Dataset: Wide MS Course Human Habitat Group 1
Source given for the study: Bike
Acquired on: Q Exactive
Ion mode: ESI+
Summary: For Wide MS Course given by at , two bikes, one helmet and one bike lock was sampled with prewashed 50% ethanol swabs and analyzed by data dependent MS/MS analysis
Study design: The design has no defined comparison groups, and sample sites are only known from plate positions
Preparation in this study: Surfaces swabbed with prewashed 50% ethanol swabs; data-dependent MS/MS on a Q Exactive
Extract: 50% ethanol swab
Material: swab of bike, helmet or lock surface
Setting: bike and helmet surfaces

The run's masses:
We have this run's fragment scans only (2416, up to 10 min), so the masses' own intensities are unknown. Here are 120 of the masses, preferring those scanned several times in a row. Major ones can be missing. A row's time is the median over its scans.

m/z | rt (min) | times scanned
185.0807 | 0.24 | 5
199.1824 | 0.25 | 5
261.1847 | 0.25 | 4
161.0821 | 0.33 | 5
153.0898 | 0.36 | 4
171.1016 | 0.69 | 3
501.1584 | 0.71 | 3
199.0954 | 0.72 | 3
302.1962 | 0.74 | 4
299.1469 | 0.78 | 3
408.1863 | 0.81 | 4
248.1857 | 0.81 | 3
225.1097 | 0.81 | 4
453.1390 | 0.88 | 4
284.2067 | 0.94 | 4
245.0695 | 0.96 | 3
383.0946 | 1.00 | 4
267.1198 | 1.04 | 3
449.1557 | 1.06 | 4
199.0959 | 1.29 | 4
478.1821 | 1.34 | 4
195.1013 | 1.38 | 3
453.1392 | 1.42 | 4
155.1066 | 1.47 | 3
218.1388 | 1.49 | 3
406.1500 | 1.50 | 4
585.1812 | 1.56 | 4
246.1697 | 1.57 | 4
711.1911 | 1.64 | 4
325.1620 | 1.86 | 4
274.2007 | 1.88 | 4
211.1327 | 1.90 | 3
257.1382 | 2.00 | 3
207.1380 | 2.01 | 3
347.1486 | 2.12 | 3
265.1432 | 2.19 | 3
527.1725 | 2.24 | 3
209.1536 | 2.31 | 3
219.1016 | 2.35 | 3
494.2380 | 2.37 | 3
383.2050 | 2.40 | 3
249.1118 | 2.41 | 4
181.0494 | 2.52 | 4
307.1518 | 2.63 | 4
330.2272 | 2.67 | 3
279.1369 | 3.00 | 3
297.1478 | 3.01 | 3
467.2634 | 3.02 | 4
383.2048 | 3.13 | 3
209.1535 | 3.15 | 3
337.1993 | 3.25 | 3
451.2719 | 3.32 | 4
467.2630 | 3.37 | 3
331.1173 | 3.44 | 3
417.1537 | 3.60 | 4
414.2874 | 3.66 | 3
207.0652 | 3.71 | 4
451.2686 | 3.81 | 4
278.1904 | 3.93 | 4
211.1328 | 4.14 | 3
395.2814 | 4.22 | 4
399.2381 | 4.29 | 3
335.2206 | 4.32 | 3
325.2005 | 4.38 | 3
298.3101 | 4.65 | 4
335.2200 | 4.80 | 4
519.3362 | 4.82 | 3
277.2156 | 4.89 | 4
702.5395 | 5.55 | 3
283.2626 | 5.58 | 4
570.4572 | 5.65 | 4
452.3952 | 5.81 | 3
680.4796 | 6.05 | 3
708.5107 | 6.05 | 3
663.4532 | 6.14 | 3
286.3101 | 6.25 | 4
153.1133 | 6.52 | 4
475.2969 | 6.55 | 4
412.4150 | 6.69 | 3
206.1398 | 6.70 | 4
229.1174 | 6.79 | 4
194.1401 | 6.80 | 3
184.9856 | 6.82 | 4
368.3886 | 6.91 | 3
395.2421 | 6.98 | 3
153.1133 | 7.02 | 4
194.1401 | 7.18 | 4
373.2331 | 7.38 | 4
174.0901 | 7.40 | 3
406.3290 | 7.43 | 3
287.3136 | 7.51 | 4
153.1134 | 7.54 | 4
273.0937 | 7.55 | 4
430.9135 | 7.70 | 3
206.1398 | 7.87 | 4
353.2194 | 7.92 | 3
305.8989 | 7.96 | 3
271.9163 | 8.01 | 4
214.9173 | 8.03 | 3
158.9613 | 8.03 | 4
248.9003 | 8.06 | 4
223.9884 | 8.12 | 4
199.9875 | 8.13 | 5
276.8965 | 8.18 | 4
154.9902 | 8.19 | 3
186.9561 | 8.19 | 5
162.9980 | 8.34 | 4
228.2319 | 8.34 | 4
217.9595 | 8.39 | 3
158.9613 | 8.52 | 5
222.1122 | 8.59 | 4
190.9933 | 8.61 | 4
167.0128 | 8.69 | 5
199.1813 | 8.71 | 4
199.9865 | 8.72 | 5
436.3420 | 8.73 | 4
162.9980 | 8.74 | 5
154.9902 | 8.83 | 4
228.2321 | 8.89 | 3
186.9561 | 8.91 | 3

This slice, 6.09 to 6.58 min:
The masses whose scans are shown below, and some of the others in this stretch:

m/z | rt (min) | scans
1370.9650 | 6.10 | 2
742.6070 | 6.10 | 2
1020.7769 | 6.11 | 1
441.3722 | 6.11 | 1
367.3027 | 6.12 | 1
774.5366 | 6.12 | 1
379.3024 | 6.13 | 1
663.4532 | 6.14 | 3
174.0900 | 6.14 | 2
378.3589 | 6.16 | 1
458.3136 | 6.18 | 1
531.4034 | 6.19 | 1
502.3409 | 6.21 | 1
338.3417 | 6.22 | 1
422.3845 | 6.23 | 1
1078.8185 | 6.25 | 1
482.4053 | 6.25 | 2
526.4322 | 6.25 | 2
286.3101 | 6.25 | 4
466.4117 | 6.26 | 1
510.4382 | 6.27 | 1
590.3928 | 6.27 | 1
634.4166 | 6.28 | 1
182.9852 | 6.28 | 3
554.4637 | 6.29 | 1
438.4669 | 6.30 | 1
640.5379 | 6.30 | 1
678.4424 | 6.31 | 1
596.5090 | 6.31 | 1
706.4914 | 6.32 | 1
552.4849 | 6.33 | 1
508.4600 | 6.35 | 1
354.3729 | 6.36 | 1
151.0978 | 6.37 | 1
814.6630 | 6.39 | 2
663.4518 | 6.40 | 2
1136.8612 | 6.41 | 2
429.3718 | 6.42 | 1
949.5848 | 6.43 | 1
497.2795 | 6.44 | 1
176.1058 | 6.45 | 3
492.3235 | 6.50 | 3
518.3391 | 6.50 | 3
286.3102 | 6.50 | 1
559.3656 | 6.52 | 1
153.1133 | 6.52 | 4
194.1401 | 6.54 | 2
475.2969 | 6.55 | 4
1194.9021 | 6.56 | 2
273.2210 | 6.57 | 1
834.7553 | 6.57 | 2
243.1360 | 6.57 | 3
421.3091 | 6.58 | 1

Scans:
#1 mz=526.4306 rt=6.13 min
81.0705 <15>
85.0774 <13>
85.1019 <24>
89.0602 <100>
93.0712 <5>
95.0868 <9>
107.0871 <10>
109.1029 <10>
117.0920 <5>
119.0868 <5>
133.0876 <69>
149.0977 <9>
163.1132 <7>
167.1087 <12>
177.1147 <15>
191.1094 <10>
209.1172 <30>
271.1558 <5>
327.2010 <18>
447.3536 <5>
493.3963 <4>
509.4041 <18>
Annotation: C27H60NO8+; most likely C27H56O8 as [M+NH4]+. No structure assigned. Estimated probability 0.79.
Fragment ions: 509.4041: C27H57O8+; 327.2010: C14H31O8+; 209.1172: C12H17O3+; 117.0920: C6H13O2+; 85.1019: C6H13+; 81.0705: C6H9+
Ranked candidates for C27H56O8 [M+NH4]+: CCCCCCCCCCCCCOCCOCCOCCOCCOCCOCCOCCO 0.17; CC(C)CCCCCCCCCCOCCOCCOCCOCCOCCOCCOCCO 0.05; other 0.78

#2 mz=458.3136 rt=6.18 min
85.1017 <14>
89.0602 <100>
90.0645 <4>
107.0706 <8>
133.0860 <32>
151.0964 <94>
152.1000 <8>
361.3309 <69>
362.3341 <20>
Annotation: [M+NH4]+ of C21H44O7S; probably 2-[2-(2-pentadecoxyethoxy)ethoxy]ethyl hydrogen sulfate, CCCCCCCCCCCCCCCOCCOCCOCCOS(=O)(=O)O or a near isomer. Estimated probability 0.71.
Fragment ions: 361.3309: C21H45O4+; 151.0964: C6H15O4+; 107.0706: C4H11O3+; 89.0602: C4H9O2+; 85.1017: C6H13+

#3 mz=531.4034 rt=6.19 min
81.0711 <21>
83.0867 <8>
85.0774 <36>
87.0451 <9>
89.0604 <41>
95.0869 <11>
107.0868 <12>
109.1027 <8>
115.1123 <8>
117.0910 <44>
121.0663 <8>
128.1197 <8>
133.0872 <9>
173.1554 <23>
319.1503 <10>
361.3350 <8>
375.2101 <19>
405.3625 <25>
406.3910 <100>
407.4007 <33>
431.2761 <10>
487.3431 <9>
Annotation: Small ions: 117.0910 C6H13O2+, 115.1123 C7H15O+, 89.0604 C4H9O2+. Often a marker: 89.0604 (polyethylene glycol unit); isomers are possible. No confident formula. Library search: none.

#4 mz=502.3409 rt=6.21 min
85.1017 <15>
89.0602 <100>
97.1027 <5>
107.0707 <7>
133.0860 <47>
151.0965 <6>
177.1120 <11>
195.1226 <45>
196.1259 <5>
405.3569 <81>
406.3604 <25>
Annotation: Tentatively CCCCCCCCCCCCCCCOCCOCCOCCOCCOS(=O)(=O)O or a related isomer (C23H48O8S, [M+NH4]+). Estimated probability 0.65.
Fragment ions: 405.3569: C23H49O5+; 195.1226: C8H19O5+; 177.1120: C8H17O4+; 151.0965: C6H15O4+; 107.0707: C4H11O3+; 89.0602: C4H9O2+; 85.1017: C6H13+

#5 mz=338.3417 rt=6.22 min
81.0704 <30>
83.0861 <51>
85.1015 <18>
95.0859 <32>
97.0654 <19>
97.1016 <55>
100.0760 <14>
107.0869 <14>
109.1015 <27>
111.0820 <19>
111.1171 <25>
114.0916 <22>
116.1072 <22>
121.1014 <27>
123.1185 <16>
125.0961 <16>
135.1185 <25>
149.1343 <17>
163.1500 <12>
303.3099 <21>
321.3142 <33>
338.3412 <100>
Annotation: C22H44NO+; most likely C22H43NO as [M+H]+. No structure assigned. Estimated probability 0.97. Likely class: Fatty Acyls.
Fragment ions: 338.3412: precursor; 321.3142: C22H41O+; 116.1072: C6H14NO+; 114.0916: C6H12NO+; 111.1171: C8H15+; 109.1015: C8H13+; 100.0760: C5H10NO+; 97.1016: C7H13+; 97.0654: C6H9O+; 95.0859: C7H11+; 85.1015: C6H13+; 83.0861: C6H11+; 81.0704: C6H9+

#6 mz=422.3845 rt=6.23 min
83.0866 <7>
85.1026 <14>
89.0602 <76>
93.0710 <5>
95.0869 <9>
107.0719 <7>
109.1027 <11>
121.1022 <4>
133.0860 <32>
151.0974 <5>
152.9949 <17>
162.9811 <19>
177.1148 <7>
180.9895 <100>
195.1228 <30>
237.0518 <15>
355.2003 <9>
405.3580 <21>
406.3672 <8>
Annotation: Best ion formula, uncertain: C23H52NO5+.

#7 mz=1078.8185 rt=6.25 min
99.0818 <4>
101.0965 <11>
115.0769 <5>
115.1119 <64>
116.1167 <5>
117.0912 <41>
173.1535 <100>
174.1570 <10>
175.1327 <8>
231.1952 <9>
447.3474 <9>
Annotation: Small ions: 117.0912 C6H13O2+, 115.1119 C7H15O+, 101.0965 C6H13O+. No confident formula. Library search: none.

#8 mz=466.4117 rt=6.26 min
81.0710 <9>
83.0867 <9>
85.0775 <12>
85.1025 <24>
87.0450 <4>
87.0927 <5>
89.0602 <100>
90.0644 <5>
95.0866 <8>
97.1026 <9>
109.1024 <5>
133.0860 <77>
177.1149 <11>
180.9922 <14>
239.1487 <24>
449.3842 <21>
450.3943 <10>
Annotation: Losses from the precursor: NH3 to 449.3842. Small ions: 89.0602 C4H9O2+. Often a marker: 89.0602 (polyethylene glycol unit); isomers are possible. No confident formula. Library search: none.

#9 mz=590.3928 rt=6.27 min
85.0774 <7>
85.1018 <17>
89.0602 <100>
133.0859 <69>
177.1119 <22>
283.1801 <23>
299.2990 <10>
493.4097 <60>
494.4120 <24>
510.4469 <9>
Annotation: Best ion formula, uncertain: C27H60NO10S+. Estimated probability 0.63.
Fragment ions: 493.4097: C27H57O7+; 177.1119: C8H17O4+; 89.0602: C4H9O2+; 85.1018: C6H13+
Ranked candidates for C27H56O10S [M+NH4]+: CCCCCCCCCCCCCCCOCCOCCOCCOCCOCCOCCOS(=O)(=O)O 0.49; other 0.51

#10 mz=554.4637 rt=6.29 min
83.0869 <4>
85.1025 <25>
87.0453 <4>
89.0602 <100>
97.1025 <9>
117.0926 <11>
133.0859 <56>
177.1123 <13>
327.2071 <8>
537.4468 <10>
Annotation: Small ions: 89.0602 C4H9O2+. Often a marker: 89.0602 (polyethylene glycol unit); isomers are possible. No confident formula. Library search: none.

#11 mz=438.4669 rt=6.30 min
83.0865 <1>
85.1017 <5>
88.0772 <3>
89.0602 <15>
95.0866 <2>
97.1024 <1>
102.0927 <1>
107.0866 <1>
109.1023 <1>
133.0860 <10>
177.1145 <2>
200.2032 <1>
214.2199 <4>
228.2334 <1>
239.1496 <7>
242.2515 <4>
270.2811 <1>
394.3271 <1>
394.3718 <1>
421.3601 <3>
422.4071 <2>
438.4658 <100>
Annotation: Small ions: 89.0602 C4H9O2+, 85.1017 C6H13+. Often a marker: 89.0602 (polyethylene glycol unit); isomers are possible. No confident formula. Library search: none.

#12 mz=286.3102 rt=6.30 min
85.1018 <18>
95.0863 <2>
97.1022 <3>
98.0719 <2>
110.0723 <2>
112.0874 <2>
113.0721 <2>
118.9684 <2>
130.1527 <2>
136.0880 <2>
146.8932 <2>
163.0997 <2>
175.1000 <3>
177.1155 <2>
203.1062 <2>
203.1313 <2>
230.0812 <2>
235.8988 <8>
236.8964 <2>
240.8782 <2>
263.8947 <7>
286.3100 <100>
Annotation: Best ion formula, uncertain: C18H40NO+.

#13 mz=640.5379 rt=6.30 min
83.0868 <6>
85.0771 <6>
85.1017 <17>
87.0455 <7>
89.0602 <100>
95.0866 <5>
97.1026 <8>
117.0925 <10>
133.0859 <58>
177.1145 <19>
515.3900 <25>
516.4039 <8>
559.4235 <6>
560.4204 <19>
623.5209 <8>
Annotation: C34H74NO9+; most likely C34H70O9 as [M+NH4]+. No structure assigned. Estimated probability 0.74.
Fragment ions: 85.1017: C6H13+
Ranked candidates for C34H70O9 [M+NH4]+: CCCCCCCCCCCCCCCCCCOCCOCCOCCOCCOCCOCCOCCOCCO 0.29; CCCCCCCCCCCCCCCOCC(C)OCC(C)OCC(C)OCCOCCOCCOCCOCCO 0.07; CCCCCCCCCCCCCCCCOCC(C)OCC(C)OCCOCCOCCOCCOCCOCCO 0.04; other 0.60

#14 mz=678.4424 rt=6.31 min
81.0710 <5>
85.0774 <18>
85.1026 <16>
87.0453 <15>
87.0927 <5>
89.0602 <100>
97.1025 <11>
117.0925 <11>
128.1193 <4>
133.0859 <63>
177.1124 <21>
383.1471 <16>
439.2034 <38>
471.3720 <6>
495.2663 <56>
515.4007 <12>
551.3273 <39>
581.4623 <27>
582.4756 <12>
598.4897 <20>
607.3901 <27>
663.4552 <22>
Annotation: Best ion formula, uncertain: C31H68NO12S+. Another ion of the same compound would help confirm this.

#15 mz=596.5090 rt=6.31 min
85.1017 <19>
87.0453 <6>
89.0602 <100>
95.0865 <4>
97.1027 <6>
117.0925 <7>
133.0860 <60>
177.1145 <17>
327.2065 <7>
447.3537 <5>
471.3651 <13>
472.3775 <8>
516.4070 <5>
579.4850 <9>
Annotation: Tentatively CCCCCCCCCCCCCCCCCCOCCOCCOCCOCCOCCOCCOCCO or a related isomer (C32H66O8, [M+NH4]+). Estimated probability 0.65.
Fragment ions: 579.4850: C32H67O8+; 95.0865: C7H11+; 85.1017: C6H13+

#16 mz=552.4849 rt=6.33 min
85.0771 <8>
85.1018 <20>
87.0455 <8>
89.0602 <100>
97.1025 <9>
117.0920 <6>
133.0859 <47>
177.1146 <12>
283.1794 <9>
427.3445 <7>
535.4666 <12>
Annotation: C30H66NO7+; most likely C30H62O7 as [M+NH4]+. No structure assigned. This scan alone may not settle the call. Estimated probability 0.91.
Fragment ions: 117.0920: C6H13O2+; 85.1018: C6H13+

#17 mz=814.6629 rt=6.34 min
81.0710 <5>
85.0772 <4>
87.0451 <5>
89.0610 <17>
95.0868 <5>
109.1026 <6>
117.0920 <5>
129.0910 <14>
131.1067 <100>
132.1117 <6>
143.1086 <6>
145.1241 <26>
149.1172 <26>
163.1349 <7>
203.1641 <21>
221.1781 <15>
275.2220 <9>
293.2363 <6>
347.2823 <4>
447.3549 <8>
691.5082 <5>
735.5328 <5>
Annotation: Small ions: 149.1172 C7H17O3+, 131.1067 C7H15O2+, 129.0910 C7H13O2+. No confident formula. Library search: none.

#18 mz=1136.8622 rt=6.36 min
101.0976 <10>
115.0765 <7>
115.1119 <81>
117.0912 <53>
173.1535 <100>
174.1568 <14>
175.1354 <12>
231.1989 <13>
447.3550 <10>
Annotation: Small ions: 117.0912 C6H13O2+, 115.1119 C7H15O+. No confident formula. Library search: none.

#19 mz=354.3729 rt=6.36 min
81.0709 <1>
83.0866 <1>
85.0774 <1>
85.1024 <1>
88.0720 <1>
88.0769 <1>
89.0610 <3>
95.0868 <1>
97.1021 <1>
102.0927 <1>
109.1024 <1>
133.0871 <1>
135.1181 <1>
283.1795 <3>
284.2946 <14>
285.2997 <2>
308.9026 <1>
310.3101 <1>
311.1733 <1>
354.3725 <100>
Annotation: C23H48NO+; most likely C23H47NO as [M+H]+. No structure assigned. Estimated probability 0.97. Likely class: Fatty Acyls.
Fragment ions: 354.3725: precursor; 310.3101: C20H40NO+; 284.2946: C18H38NO+; 97.1021: C7H13+; 81.0709: C6H9+
Ranked candidates for C23H47NO [M+H]+: N-(3-methylbutyl)octadecanamide, CCCCCCCCCCCCCCCCCC(=O)NCCC(C)C 0.07; amylamine-C18:0, CCCCCCCCCCCCCCCCCC(=O)NCCCCC 0.05; CCCCCCCCCCCCCCCCCC(=O)NCC(C)CC (in silico) 0.04; other 0.84

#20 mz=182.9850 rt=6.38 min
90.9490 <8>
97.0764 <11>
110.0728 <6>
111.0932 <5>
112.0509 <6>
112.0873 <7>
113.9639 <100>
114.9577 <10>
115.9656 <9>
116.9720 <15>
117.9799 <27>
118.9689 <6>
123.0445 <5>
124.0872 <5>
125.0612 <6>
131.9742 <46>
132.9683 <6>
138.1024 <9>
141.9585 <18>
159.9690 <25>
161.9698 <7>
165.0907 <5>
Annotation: Reads as inorganic or metal-containing ion. Estimated probability 0.80.

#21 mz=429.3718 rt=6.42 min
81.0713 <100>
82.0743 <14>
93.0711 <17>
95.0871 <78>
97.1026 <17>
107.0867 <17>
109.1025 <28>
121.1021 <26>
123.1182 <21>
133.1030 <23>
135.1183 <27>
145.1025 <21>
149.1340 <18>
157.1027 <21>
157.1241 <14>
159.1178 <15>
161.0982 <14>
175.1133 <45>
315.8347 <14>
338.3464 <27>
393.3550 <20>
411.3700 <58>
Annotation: Best ion formula, uncertain: C29H49O2+.

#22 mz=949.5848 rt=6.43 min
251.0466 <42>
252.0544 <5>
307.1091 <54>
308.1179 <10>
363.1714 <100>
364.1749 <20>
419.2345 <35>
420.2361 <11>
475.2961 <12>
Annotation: Best ion formula, uncertain: C56H87O8P2+. Estimated probability 0.68.
Fragment ions: 307.1091: C16H20O4P+; 251.0466: C12H12O4P+

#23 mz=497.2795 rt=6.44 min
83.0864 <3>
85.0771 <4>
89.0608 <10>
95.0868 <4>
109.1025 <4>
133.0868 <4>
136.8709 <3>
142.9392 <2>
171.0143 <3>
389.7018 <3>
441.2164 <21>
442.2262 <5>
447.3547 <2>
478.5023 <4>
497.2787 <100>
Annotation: The ion is C28H43NaO4P+. Another ion of the same compound would help confirm this.

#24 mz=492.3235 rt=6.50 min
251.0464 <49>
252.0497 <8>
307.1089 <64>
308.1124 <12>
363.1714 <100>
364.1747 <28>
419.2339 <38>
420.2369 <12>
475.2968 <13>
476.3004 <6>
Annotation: Tentatively bis(2,4-ditert-butylphenyl) hydrogen phosphate, CC(C)(C)c1ccc(OP(=O)(O)Oc2ccc(C(C)(C)C)cc2C(C)(C)C)c(C(C)(C)C)c1 (C28H43O4P, [M+NH4]+). Estimated probability 0.64.
Fragment ions: 475.2968: C28H44O4P+; 419.2339: C24H36O4P+; 363.1714: C20H28O4P+; 307.1089: C16H20O4P+; 251.0464: C12H12O4P+
Ranked candidates for C28H43O4P [M+NH4]+: bis(2,4-ditert-butylphenyl) hydrogen phosphate, CC(C)(C)c1ccc(OP(=O)(O)Oc2ccc(C(C)(C)C)cc2C(C)(C)C)c(C(C)(C)C)c1 0.64; bis(2,6-ditert-butylphenyl) hydrogen phosphate, CC(C)(C)c1cccc(C(C)(C)C)c1OP(=O)(O)Oc1c(C(C)(C)C)cccc1C(C)(C)C 0.04; bis(3,5-ditert-butylphenyl) hydrogen phosphate, CC(C)(C)c1cc(OP(=O)(O)Oc2cc(C(C)(C)C)cc(C(C)(C)C)c2)cc(C(C)(C)C)c1 0.03; other 0.29

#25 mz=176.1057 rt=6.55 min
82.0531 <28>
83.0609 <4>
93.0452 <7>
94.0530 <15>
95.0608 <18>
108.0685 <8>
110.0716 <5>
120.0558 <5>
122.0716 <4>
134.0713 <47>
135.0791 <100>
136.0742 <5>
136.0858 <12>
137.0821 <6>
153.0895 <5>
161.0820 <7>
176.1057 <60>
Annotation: Best ion formula, uncertain: C11H14NO+. The call may need more than this one scan.

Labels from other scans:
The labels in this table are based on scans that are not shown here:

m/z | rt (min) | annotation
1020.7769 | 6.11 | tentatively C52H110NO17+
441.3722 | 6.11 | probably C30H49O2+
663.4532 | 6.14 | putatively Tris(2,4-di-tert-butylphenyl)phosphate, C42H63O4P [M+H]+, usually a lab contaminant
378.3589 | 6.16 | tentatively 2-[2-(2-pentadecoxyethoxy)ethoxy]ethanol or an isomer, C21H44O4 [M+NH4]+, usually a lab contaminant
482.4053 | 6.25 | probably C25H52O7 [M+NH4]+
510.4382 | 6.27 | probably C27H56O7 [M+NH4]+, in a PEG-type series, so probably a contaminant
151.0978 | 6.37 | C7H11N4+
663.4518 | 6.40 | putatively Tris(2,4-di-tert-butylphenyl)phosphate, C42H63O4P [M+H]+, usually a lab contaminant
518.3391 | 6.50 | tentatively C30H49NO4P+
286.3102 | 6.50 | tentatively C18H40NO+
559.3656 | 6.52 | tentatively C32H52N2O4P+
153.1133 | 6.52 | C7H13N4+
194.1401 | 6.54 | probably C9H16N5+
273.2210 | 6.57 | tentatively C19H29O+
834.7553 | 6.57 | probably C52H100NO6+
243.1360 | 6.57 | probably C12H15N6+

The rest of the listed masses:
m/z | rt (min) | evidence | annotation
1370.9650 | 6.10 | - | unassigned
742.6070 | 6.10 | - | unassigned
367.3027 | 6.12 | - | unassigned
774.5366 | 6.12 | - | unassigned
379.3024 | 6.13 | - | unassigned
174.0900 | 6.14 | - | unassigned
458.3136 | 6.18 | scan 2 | likely 2-[2-(2-pentadecoxyethoxy)ethoxy]ethyl hydrogen sulfate or an isomer, C21H44O7S [M+NH4]+, usually a lab contaminant
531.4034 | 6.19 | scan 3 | unassigned
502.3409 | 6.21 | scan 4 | tentatively CCCCCCCCCCCCCCCOCCOCCOCCOCCOS(=O)(=O)O or an isomer, C23H48O8S [M+NH4]+, usually a lab contaminant
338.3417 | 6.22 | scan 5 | probably C22H43NO [M+H]+
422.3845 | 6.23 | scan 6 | tentatively C23H52NO5+, in a PEG-type series, so probably a contaminant
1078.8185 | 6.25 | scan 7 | unassigned
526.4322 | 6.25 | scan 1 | probably C27H56O8 [M+NH4]+
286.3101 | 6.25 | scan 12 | tentatively C18H40NO+
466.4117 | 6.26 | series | likely an ethoxylated polymer, one of a series 44.026 Da apart in neutral mass
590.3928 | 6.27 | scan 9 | tentatively C27H60NO10S+
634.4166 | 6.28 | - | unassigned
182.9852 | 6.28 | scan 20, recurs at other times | probably an inorganic or metal-containing ion (perhaps background, or a peak's tail)
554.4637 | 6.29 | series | likely an ethoxylated polymer, one of a series 44.026 Da apart in neutral mass
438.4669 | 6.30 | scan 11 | unassigned
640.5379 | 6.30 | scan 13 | probably C34H70O9 [M+NH4]+
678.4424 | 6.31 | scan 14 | tentatively C31H68NO12S+
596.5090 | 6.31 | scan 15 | tentatively CCCCCCCCCCCCCCCCCCOCCOCCOCCOCCOCCOCCOCCO or an isomer, C32H66O8 [M+NH4]+, usually a lab contaminant
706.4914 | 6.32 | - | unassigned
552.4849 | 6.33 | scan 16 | probably C30H62O7 [M+NH4]+
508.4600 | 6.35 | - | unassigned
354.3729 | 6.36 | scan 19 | probably C23H47NO [M+H]+
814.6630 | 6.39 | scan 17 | unassigned
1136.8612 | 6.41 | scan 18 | unassigned
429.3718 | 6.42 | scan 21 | tentatively C29H49O2+
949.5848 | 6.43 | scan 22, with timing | probably [2M+H]+ of the molecule that gives 492.3235 (C28H43O4P), usually a lab contaminant
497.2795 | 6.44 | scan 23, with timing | probably [M+Na]+ of the molecule that gives 492.3235 (C28H43O4P), usually a lab contaminant
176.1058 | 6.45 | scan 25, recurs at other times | tentatively C11H14NO+ (perhaps background, or a peak's tail)
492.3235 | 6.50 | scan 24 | tentatively bis(2,4-ditert-butylphenyl) hydrogen phosphate, C28H43O4P [M+NH4]+, usually a lab contaminant
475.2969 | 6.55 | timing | probably [M+H]+ of the molecule that gives 492.3235 (C28H43O4P), usually a lab contaminant
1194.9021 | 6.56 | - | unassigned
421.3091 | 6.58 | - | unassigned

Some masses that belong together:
- At 6.50 min, 4 masses probably come from one molecule, tentatively bis(2,4-ditert-butylphenyl) hydrogen phosphate (C28H43O4P), usually a lab contaminant: 492.3235 [M+NH4]+, 475.2969 [M+H]+, 497.2795 [M+Na]+ and 949.5848 [2M+H]+.